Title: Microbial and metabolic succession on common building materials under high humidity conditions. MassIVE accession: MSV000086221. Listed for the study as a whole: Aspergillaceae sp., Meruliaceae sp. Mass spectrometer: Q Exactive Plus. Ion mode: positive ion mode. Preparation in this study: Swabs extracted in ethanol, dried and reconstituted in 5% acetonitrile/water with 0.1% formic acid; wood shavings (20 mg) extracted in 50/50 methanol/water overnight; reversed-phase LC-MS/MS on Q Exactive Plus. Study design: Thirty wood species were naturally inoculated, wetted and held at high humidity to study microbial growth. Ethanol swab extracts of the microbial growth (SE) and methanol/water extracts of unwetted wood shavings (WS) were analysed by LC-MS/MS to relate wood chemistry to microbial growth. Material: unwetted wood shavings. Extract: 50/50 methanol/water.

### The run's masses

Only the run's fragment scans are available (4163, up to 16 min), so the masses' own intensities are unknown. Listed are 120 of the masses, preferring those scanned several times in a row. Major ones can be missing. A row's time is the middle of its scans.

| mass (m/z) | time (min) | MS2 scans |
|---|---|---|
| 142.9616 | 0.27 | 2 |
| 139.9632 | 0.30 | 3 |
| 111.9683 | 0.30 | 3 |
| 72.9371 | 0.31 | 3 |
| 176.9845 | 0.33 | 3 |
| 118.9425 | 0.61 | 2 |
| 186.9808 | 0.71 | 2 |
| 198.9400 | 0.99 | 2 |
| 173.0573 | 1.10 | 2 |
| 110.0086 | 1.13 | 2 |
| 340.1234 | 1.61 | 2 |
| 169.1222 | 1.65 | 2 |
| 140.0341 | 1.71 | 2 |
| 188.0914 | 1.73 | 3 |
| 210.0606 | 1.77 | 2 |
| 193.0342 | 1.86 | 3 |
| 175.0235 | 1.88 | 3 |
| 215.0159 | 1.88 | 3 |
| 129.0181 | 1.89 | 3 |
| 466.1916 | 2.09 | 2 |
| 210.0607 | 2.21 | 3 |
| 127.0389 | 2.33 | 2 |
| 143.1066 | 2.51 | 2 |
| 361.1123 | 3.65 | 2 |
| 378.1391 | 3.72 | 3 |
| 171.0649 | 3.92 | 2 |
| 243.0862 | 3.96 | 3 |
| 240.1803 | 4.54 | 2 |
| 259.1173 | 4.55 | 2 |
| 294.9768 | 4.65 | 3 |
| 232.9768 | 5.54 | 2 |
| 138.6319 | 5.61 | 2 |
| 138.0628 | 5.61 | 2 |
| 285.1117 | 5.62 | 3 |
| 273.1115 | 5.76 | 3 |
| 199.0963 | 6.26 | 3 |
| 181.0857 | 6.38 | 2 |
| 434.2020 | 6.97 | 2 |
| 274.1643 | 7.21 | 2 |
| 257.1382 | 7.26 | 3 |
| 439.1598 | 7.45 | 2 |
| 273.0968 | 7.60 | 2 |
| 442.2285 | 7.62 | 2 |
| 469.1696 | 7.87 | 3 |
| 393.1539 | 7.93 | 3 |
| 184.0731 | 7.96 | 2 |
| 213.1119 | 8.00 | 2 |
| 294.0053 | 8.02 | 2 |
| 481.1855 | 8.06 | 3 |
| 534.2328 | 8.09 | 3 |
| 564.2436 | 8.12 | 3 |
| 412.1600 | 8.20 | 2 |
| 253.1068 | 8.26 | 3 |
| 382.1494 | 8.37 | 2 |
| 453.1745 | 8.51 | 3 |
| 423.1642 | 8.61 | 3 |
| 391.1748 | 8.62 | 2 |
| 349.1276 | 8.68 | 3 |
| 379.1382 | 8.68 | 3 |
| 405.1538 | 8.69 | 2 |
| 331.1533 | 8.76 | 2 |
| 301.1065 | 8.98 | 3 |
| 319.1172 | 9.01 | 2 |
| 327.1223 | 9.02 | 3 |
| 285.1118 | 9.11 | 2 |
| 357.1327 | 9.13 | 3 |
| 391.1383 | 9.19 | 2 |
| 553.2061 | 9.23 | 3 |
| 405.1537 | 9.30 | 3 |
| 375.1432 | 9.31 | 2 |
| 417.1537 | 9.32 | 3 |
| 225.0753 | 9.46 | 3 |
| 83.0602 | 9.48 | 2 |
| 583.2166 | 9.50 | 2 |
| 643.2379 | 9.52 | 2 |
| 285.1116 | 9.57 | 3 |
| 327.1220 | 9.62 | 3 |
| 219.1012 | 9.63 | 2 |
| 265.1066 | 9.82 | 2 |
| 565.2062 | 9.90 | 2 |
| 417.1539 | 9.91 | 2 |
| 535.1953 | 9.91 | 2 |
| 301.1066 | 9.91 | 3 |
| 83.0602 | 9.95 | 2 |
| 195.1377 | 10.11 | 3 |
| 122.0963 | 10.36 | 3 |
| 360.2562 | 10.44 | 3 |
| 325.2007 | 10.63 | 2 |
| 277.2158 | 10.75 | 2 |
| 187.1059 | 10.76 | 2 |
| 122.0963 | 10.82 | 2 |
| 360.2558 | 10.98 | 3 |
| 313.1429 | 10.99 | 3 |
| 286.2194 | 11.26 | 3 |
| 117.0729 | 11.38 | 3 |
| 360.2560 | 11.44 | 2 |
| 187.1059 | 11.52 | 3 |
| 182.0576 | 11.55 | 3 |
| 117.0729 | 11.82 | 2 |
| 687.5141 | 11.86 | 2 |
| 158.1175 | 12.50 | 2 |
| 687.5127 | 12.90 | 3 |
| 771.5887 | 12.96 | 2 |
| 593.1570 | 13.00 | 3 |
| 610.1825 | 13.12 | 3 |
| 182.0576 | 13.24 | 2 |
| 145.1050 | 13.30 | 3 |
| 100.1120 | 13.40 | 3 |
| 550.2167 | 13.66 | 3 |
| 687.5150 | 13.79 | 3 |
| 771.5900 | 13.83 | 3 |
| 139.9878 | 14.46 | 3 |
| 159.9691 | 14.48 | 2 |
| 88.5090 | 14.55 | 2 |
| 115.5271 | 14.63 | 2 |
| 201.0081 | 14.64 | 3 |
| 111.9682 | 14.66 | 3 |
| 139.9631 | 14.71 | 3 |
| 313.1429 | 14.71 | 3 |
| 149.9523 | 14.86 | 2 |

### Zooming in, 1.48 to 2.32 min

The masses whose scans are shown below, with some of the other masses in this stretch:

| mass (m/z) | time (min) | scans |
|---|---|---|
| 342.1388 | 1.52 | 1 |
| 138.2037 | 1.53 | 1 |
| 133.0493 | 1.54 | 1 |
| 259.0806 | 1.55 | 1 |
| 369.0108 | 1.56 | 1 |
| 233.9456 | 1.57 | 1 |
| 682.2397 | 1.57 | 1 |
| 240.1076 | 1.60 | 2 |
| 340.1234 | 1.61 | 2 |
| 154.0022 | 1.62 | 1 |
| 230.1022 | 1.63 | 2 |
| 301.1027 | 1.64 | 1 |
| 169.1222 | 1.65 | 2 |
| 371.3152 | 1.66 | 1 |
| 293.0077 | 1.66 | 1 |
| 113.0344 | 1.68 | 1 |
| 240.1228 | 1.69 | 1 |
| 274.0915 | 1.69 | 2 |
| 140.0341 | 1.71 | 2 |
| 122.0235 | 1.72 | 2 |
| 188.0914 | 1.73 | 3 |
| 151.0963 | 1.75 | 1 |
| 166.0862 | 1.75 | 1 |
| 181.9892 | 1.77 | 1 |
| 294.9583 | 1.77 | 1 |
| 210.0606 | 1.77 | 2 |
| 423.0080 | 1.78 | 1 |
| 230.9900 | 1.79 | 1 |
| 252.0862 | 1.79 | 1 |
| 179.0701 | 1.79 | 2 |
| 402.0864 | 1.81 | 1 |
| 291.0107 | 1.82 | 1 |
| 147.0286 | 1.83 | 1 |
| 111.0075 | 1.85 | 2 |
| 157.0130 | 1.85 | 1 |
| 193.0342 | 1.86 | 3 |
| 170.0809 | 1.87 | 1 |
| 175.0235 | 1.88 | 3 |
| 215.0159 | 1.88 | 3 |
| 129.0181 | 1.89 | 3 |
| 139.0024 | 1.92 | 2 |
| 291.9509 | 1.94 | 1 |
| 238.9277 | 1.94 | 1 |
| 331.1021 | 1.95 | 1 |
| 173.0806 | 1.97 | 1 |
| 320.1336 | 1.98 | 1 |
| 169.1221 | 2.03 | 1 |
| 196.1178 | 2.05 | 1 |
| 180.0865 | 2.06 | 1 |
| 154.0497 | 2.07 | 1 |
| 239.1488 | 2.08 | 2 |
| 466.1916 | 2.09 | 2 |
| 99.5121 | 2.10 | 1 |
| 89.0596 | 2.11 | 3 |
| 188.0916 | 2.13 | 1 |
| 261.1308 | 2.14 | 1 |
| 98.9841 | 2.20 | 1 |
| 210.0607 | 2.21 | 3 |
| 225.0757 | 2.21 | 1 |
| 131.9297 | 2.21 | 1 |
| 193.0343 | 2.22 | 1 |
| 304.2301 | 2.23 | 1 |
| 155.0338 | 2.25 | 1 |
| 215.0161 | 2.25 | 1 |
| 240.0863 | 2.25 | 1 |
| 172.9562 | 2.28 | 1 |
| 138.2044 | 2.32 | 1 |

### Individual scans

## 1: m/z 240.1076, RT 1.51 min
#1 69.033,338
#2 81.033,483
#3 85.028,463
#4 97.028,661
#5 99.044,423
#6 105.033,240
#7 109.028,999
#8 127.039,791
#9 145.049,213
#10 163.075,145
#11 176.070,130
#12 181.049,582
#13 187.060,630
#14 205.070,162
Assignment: Likely formula C8H14O7 ([M+NH4]+, ion C8H18NO7+). Estimated probability 0.99.
Peak formulas, by exact mass: 205.070 C8H13O6+ | 187.060 C8H11O5+ | 145.049 C6H9O4+ | 127.039 C6H7O3+ | 109.028 C6H5O2+ | 105.033 C7H5O+ | 99.044 C5H7O2+ | 97.028 C5H5O2+ | 85.028 C4H5O2+ | 81.033 C5H5O+ | 69.033 C4H5O+

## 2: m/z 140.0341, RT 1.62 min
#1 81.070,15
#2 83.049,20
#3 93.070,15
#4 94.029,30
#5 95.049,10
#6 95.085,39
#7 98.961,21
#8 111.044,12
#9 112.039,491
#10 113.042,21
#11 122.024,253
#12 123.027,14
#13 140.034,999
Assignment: Likely formula C6H5NO3 ([M+H]+, ion C6H6NO3+). Estimated probability 1.00.
Peak formulas, by exact mass: 140.034 C6H6NO3+ (precursor) | 122.024 C6H4NO2+ | 112.039 C5H6NO2+ | 94.029 C5H4NO+
Structure candidates for C6H5NO3 [M+H]+, most likely first: 5-Hydroxypicolinic acid, O=C(O)c1ccc(O)cn1 (0.16) | 2-oxo-3H-pyridine-6-carboxylic acid, O=C1CC=CC(C(=O)O)=N1 (0.03) | something else (0.81)

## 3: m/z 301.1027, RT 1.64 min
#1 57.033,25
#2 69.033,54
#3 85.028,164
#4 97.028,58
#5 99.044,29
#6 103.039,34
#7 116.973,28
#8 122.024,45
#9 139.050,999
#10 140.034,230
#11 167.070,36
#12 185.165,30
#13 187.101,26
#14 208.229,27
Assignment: Likely formula C12H16N2O7 ([M+H]+, ion C12H17N2O7+). Estimated probability 0.98.
Peak formulas, by exact mass: 140.034 C6H6NO3+ | 139.050 C6H7N2O2+ | 122.024 C6H4NO2+ | 97.028 C5H5O2+ | 85.028 C4H5O2+ | 69.033 C4H5O+

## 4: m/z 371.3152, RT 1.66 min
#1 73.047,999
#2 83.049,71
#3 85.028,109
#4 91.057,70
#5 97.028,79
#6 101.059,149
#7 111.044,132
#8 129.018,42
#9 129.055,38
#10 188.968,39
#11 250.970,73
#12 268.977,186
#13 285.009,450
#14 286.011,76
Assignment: Reads as siloxane background ion. Estimated probability 0.95.

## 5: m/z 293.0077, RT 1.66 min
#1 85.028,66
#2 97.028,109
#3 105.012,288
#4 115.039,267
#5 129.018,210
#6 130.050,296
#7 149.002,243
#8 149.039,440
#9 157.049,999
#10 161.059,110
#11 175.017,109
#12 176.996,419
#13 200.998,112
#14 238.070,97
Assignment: Low-mass fragments fit 130.050 C5H8NO3+, 115.039 C5H7O3+, 97.028 C5H5O2+, 85.028 C4H5O2+. No formula scored well. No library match.

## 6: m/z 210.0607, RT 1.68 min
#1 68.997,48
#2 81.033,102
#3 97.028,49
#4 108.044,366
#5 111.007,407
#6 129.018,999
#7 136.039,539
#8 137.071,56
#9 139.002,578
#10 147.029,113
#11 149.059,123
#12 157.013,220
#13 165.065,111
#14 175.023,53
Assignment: Likely formula C6H8O7 ([M+NH4]+, ion C6H12NO7+). Estimated probability 0.90.
Peak formulas, by exact mass: 175.023 C6H7O6+ | 157.013 C6H5O5+ | 147.029 C5H7O5+ | 129.018 C5H5O4+ | 111.007 C5H3O3+ | 97.028 C5H5O2+ | 81.033 C5H5O+ | 68.997 C3HO2+
Structure candidates for C6H8O7 [M+NH4]+, most likely first: 4,5-dehydro-glucuronic acid, O=C(O)C1=C(O)C(O)C(O)C(O)O1 (0.07) | Citric acid, O=C(O)CC(O)(CC(=O)O)C(=O)O (0.07) | 5-dehydro-4-deoxy-glucaric acid, O=C(O)C(=O)CC(O)C(O)C(=O)O (0.06) | Isocitric acid, O=C(O)CC(C(=O)O)C(O)C(=O)O (0.06) | Glucaro-1,4-lactone, O=C1OC(C(O)C(=O)O)C(O)C1O (0.03) | something else (0.71)

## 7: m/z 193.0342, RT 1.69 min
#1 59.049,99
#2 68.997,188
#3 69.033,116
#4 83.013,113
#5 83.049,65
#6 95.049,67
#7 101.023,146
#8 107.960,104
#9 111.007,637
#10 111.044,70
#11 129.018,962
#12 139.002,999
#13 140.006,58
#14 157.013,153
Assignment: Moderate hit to Citric acid, O=C(O)CC(O)(CC(=O)O)C(=O)O; C6H8O7 as [M+H]+. The formula is firmer than the structure.
Peak formulas, by exact mass: 157.013 C6H5O5+ | 129.018 C5H5O4+ | 111.007 C5H3O3+ | 68.997 C3HO2+

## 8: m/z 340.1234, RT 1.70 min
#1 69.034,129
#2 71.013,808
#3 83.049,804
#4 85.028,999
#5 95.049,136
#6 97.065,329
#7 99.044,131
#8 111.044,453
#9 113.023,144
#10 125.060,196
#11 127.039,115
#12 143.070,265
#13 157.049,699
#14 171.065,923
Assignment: Likely formula C12H18O10 ([M+NH4]+, ion C12H22NO10+). Estimated probability 0.75.
Peak formulas, by exact mass: 171.065 C8H11O4+ | 157.049 C7H9O4+ | 143.070 C7H11O3+ | 127.039 C6H7O3+ | 125.060 C7H9O2+ | 113.023 C5H5O3+ | 111.044 C6H7O2+ | 99.044 C5H7O2+ | 97.065 C6H9O+ | 95.049 C6H7O+ | 85.028 C4H5O2+ | 83.049 C5H7O+ | 71.013 C3H3O2+ | 69.034 C4H5O+
Structure candidates for C12H18O10 [M+NH4]+, most likely first: Lepidimoic acid, CC1OC(O)C(OC2OC(C(=O)O)=CC(O)C2O)C(O)C1O (0.17) | CC(O)C(O)C(O)C(C=O)OC1OC(C(=O)O)=CC(O)C1O (0.03) | something else (0.80)

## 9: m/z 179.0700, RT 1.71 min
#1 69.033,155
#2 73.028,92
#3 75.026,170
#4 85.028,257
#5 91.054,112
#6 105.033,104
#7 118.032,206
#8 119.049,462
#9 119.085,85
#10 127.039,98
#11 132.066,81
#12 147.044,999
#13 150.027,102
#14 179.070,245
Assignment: Composition C10H11O3+; not identified further. Estimated probability 1.00.
Peak formulas, by exact mass: 179.070 C10H11O3+ (precursor) | 147.044 C9H7O2+ | 127.039 C6H7O3+ | 119.049 C8H7O+ | 105.033 C7H5O+ | 91.054 C7H7+ | 85.028 C4H5O2+ | 73.028 C3H5O2+ | 69.033 C4H5O+

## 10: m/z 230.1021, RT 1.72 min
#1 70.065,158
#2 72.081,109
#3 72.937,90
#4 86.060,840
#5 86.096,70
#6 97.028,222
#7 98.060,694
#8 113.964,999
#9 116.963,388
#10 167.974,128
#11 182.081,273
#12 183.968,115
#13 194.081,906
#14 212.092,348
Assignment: Composition C10H16NO5+; not identified further. Estimated probability 0.98.
Peak formulas, by exact mass: 212.092 C10H14NO4+ | 194.081 C10H12NO3+ | 182.081 C9H12NO3+ | 98.060 C5H8NO+ | 97.028 C5H5O2+ | 86.096 C5H12N+ | 86.060 C4H8NO+ | 72.081 C4H10N+ | 70.065 C4H8N+

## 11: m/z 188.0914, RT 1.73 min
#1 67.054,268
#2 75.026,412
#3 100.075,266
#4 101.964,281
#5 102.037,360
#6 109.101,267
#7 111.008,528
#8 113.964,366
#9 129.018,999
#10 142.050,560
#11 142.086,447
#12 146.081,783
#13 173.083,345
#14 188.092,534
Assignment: Composition C8H14NO4+; not identified further. Estimated probability 1.00.
Peak formulas, by exact mass: 188.092 C8H14NO4+ (precursor) | 146.081 C6H12NO3+ | 142.086 C7H12NO2+ | 142.050 C6H8NO3+ | 129.018 C5H5O4+ | 111.008 C5H3O3+ | 100.075 C5H10NO+ | 67.054 C5H7+

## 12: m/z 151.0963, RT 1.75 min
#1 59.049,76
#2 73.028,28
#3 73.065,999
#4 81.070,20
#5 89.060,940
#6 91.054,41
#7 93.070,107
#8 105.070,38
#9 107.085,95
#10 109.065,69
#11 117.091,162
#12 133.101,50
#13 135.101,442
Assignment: Likely formula C6H14O4 ([M+H]+, ion C6H15O4+). Estimated probability 0.97.
Peak formulas, by exact mass: 89.060 C4H9O2+ | 73.065 C4H9O+ | 59.049 C3H7O+
Structure candidates for C6H14O4 [M+H]+, most likely first: Triethylene glycol, OCCOCCOCCO (0.37) | 1-ethoxy-2-(2-hydroperoxyethoxy)ethane, CCOCCOCCOO (0.13) | something else (0.50)

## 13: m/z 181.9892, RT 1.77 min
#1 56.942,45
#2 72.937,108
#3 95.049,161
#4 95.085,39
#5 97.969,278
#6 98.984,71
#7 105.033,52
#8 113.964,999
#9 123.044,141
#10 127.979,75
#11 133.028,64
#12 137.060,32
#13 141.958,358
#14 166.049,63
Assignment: Reads as inorganic or metal-containing ion. Estimated probability 0.80.

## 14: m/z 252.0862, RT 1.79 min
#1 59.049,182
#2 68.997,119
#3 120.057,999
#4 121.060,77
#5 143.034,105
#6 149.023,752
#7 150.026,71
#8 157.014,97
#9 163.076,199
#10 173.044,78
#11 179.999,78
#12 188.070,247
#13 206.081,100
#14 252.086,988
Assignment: Likely formula C12H13NO5 ([M+H]+, ion C12H14NO5+). Estimated probability 0.73.
Peak formulas, by exact mass: 252.086 C12H14NO5+ (precursor) | 206.081 C11H12NO3+ | 188.070 C11H10NO2+ | 173.044 C7H9O5+ | 163.076 C10H11O2+ | 157.014 C6H5O5+ | 149.023 C8H5O3+ | 143.034 C6H7O4+ | 120.057 C8H8O+• | 68.997 C3HO2+ | 59.049 C3H7O+

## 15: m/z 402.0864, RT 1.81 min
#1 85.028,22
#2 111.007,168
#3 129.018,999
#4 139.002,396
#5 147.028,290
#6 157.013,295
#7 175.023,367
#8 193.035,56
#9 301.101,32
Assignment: Elutes with scan 7, and the two masses fit one molecule, C6H8O7, as [M+H]+ there and [2M+NH4]+ here. The ion is then C12H20NO14+.
Peak formulas, by exact mass: 193.035 C6H9O7+ | 175.023 C6H7O6+ | 157.013 C6H5O5+ | 147.028 C5H7O5+ | 129.018 C5H5O4+ | 111.007 C5H3O3+

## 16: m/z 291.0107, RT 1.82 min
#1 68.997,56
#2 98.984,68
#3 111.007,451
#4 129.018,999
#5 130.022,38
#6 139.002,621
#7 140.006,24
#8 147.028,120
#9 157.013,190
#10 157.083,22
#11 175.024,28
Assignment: Likely formula C6H11O11P ([M+H]+, ion C6H12O11P+). Estimated probability 0.79.
Peak formulas, by exact mass: 157.013 C6H5O5+ | 147.028 C5H7O5+ | 129.018 C5H5O4+ | 111.007 C5H3O3+ | 98.984 H4O4P+ | 68.997 C3HO2+

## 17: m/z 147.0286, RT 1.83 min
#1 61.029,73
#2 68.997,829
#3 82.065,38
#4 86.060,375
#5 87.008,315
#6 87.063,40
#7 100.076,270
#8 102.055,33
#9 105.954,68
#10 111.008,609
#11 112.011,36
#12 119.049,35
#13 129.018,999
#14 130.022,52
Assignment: Composition C5H7O5+; not identified further. May be an in-source fragment. Estimated probability 1.00.
Peak formulas, by exact mass: 129.018 C5H5O4+ | 111.008 C5H3O3+ | 87.008 C3H3O3+ | 68.997 C3HO2+ | 61.029 C2H5O2+

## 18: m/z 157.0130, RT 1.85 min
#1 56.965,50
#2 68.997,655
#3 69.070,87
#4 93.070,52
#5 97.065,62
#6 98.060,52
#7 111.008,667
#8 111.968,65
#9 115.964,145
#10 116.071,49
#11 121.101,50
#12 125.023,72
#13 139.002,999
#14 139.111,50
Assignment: Elutes with scan 7, and together they fit one molecule, C6H8O7, as [M+H]+ there and [M+H-2H2O]+ here. So this ion is probably C6H5O5+.
Peak formulas, by exact mass: 111.008 C5H3O3+ | 68.997 C3HO2+

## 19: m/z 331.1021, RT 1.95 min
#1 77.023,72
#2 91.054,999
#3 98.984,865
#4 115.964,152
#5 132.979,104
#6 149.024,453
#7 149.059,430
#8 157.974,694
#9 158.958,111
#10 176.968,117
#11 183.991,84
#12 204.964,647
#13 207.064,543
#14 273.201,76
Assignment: Low-mass fragments fit 91.054 C7H7+, 77.023 C2H5O3+. Commonly read as 91.054 (benzyl or tropylium), though other structures fit. No formula scored well. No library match.

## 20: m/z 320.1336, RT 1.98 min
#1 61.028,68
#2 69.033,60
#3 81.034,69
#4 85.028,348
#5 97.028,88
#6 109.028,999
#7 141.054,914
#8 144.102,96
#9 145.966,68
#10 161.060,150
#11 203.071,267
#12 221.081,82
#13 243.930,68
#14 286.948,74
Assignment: Composition C13H22NO8+; not identified further. Estimated probability 1.00.
Peak formulas, by exact mass: 221.081 C12H13O4+ | 203.071 C12H11O3+ | 161.060 C10H9O2+ | 141.054 C7H9O3+ | 109.028 C6H5O2+ | 97.028 C5H5O2+ | 85.028 C4H5O2+ | 81.034 C5H5O+ | 69.033 C4H5O+ | 61.028 C2H5O2+

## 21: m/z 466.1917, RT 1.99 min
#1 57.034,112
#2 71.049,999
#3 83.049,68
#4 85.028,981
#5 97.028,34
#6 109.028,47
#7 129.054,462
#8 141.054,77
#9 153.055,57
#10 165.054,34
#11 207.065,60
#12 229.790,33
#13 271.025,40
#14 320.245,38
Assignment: Likely formula C19H28O12 ([M+NH4]+, ion C19H32NO12+). Estimated probability 0.99.
Peak formulas, by exact mass: 207.065 C11H11O4+ | 153.055 C8H9O3+ | 141.054 C7H9O3+ | 129.054 C6H9O3+ | 109.028 C6H5O2+ | 85.028 C4H5O2+ | 83.049 C5H7O+ | 71.049 C4H7O+ | 57.034 C3H5O+

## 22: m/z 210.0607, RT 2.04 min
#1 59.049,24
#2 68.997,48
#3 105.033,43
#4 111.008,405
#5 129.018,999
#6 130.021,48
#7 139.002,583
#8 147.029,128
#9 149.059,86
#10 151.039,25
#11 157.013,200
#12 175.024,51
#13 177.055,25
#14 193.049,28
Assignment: [M+NH4]+ of C6H8O7, probably Citric acid, O=C(O)CC(O)(CC(=O)O)C(=O)O. Estimated probability 0.82.
Peak formulas, by exact mass: 175.024 C6H7O6+ | 157.013 C6H5O5+ | 147.029 C5H7O5+ | 129.018 C5H5O4+ | 111.008 C5H3O3+ | 68.997 C3HO2+
Structure candidates for C6H8O7 [M+NH4]+, most likely first: Citric acid, O=C(O)CC(O)(CC(=O)O)C(=O)O (0.82) | something else (0.18)

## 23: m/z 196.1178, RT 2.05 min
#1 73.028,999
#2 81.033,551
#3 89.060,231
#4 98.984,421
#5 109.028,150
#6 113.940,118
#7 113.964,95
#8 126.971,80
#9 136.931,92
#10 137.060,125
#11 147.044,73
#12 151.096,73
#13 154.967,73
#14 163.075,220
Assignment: Composition C7H18NO5+; not identified further. Estimated probability 0.97.
Peak formulas, by exact mass: 151.096 C6H15O4+ | 89.060 C4H9O2+ | 81.033 C5H5O+ | 73.028 C3H5O2+

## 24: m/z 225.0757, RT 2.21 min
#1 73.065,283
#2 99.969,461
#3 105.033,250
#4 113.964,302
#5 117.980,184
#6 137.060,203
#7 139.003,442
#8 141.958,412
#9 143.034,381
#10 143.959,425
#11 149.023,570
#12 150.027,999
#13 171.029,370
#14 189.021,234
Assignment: Best ion formula, uncertain: C11H13O5+. Some main peaks are unassigned, so the spectrum may be mixed.

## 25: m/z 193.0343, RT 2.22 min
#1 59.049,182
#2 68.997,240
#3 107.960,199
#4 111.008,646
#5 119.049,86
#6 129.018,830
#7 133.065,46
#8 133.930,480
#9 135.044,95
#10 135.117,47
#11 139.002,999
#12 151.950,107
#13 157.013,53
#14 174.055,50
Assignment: Appears at about the same time as scan 22, and together they fit one molecule, C6H8O7, as [M+NH4]+ there and [M+H]+ here. Tentative: Citric acid (C6H8O7, [M+H]+), O=C(O)CC(O)(CC(=O)O)C(=O)O, or a close isomer.
Peak formulas, by exact mass: 157.013 C6H5O5+ | 129.018 C5H5O4+ | 111.008 C5H3O3+ | 68.997 C3HO2+

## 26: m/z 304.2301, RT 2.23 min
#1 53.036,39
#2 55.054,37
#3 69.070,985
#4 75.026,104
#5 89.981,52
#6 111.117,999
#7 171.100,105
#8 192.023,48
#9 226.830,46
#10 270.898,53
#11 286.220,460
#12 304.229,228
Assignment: Precursor loses H2O to 286.220. Tentative formulas, best first: C16H34NO2S+, score 0.78. The first would be C16H33NO2S as [M+H]+. Assuming C16H34NO2S+: assigned product ions: 286.220 C16H32NOS+, 111.117 C8H15+, 75.026 C3H7S+, 69.070 C5H9+. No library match.

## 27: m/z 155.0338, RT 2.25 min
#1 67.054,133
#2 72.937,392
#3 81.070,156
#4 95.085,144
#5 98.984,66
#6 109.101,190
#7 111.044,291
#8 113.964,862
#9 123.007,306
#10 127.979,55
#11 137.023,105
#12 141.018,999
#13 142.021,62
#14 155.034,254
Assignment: Composition C7H7O4+; not identified further. Estimated probability 0.93.
Peak formulas, by exact mass: 155.034 C7H7O4+ (precursor) | 141.018 C6H5O4+ | 137.023 C7H5O3+ | 111.044 C6H7O2+ | 67.054 C5H7+
Structure candidates for C7H6O4 [M+H]+, most likely first: 2,3-Dihydroxybenzoic acid, O=C(O)c1cccc(O)c1O (0.04) | Methyl coumalate, COC(=O)c1ccc(=O)oc1 (0.04) | 2,5-dihydroxybenzoic acid, O=C(O)c1cc(O)ccc1O (0.04) | something else (0.88)

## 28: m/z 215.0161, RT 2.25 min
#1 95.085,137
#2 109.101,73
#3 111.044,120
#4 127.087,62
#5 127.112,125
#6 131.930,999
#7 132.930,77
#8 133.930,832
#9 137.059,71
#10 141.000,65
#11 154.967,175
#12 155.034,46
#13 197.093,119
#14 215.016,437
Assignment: This mass peaks at the same time as that of scan 22, and the two masses fit one molecule, C6H8O7, as [M+NH4]+ there and [M+Na]+ here. So this ion is probably C6H8NaO7+.

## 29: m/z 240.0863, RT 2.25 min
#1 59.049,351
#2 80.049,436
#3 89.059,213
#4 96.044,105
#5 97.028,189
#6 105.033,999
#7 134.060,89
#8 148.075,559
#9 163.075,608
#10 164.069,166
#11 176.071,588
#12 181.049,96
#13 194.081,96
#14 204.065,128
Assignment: Likely formula C11H13NO5 ([M+H]+, ion C11H14NO5+). Estimated probability 0.84.
Peak formulas, by exact mass: 204.065 C11H10NO3+ | 194.081 C10H12NO3+ | 181.049 C9H9O4+ | 176.071 C10H10NO2+ | 163.075 C10H11O2+ | 148.075 C9H10NO+ | 134.060 C8H8NO+ | 105.033 C7H5O+ | 97.028 C5H5O2+ | 96.044 C5H6NO+ | 89.059 C4H9O2+ | 80.049 C5H6N+ | 59.049 C3H7O+

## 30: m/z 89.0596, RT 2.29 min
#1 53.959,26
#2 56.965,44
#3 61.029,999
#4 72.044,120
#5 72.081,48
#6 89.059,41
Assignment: Composition C4H9O2+; not identified further. May be an in-source fragment. Estimated probability 0.98.
Peak formulas, by exact mass: 89.059 C4H9O2+ (precursor) | 61.029 C2H5O2+

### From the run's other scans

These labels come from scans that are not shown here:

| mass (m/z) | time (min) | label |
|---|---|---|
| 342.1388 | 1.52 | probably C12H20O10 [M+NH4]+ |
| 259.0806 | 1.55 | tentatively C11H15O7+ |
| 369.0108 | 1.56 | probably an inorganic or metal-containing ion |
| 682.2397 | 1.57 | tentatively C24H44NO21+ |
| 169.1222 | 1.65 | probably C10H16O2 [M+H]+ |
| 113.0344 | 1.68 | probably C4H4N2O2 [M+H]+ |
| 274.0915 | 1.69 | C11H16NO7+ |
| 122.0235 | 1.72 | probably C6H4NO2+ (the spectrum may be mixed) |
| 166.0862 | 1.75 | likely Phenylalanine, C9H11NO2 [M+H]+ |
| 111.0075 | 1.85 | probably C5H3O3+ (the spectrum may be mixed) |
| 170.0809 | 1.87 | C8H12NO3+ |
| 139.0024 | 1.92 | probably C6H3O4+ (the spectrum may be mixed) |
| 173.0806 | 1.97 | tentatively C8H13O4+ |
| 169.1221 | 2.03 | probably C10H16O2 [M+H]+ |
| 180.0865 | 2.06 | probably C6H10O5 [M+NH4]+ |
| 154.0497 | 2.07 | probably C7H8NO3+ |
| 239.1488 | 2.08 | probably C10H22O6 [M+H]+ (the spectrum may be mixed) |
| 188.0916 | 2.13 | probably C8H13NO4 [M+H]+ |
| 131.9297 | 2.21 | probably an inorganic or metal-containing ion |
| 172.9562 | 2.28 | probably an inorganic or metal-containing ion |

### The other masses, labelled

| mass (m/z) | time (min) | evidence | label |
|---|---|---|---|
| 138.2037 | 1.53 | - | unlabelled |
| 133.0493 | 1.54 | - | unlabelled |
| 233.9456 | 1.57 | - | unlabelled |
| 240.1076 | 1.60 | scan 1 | probably C8H14O7 [M+NH4]+ |
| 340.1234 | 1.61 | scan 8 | probably C12H18O10 [M+NH4]+ |
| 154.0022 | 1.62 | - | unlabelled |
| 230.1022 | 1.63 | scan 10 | C10H16NO5+ |
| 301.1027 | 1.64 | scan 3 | probably C12H16N2O7 [M+H]+ |
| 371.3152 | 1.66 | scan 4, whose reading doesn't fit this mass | unlabelled |
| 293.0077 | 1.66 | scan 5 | unlabelled |
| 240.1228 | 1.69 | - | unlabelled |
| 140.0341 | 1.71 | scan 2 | probably C6H5NO3 [M+H]+ |
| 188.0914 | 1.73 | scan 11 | C8H14NO4+ |
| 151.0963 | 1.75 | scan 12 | probably C6H14O4 [M+H]+ |
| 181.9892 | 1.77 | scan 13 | probably an inorganic or metal-containing ion |
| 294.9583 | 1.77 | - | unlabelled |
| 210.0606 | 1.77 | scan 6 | probably C6H8O7 [M+NH4]+ |
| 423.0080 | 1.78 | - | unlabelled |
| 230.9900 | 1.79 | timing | probably [M+K]+ of the molecule that gives 193.0342 (tentatively Citric acid or an isomer) |
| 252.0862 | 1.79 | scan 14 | probably C12H13NO5 [M+H]+ |
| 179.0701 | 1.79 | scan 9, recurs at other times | C10H11O3+ (perhaps background, or a peak's tail) |
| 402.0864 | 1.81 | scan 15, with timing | probably [2M+NH4]+ of the molecule that gives 193.0342 (tentatively Citric acid or an isomer) |
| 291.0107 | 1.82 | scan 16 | probably C6H11O11P [M+H]+ |
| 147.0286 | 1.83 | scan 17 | C5H7O5+ |
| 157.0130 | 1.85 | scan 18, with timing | probably [M+H-2H2O]+ of the molecule that gives 193.0342 (tentatively Citric acid or an isomer) |
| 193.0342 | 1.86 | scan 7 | tentatively Citric acid or an isomer, C6H8O7 [M+H]+ |
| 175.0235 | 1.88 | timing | probably [M+H-H2O]+ of the molecule that gives 193.0342 (tentatively Citric acid or an isomer) |
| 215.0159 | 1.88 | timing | probably [M+Na]+ of the molecule that gives 193.0342 (tentatively Citric acid or an isomer) |
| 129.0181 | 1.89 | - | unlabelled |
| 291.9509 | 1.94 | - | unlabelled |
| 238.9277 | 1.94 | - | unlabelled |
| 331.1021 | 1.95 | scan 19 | unlabelled |
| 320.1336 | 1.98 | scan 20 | C13H22NO8+ |
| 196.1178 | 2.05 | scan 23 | C7H18NO5+ |
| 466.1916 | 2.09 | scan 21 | probably C19H28O12 [M+NH4]+ |
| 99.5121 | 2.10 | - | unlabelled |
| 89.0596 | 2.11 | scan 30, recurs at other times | C4H9O2+ (perhaps background, or a peak's tail) |
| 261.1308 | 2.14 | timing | probably [M+Na]+ of the molecule that gives 239.1488 (C10H22O6) |
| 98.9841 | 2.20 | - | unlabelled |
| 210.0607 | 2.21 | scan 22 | likely Citric acid, C6H8O7 [M+NH4]+ |
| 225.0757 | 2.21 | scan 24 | tentatively C11H13O5+ (the spectrum may be mixed) |
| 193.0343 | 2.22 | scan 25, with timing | probably [M+H]+ of the molecule that gives 210.0607 (likely Citric acid) |
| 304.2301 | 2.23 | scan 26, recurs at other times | unlabelled (perhaps background, or a peak's tail) |
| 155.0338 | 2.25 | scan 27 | C7H7O4+ |
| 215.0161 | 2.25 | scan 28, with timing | probably [M+Na]+ of the molecule that gives 210.0607 (likely Citric acid) |
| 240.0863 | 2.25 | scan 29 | probably C11H13NO5 [M+H]+ |
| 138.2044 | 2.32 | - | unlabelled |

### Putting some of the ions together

- At 1.86 min, 6 masses probably come from one molecule, tentatively Citric acid or an isomer (C6H8O7): 193.0342 [M+H]+, 215.0159 [M+Na]+, 230.9900 [M+K]+, 175.0235 [M+H-H2O]+, 157.0130 [M+H-2H2O]+ and 402.0864 [2M+NH4]+.
- At 2.08 min, 2 masses probably come from one molecule, C10H22O6: 239.1488 [M+H]+ and 261.1308 [M+Na]+.
- At 2.21 min, 3 masses probably come from one molecule, likely Citric acid (C6H8O7): 210.0607 [M+NH4]+, 193.0343 [M+H]+ and 215.0161 [M+Na]+.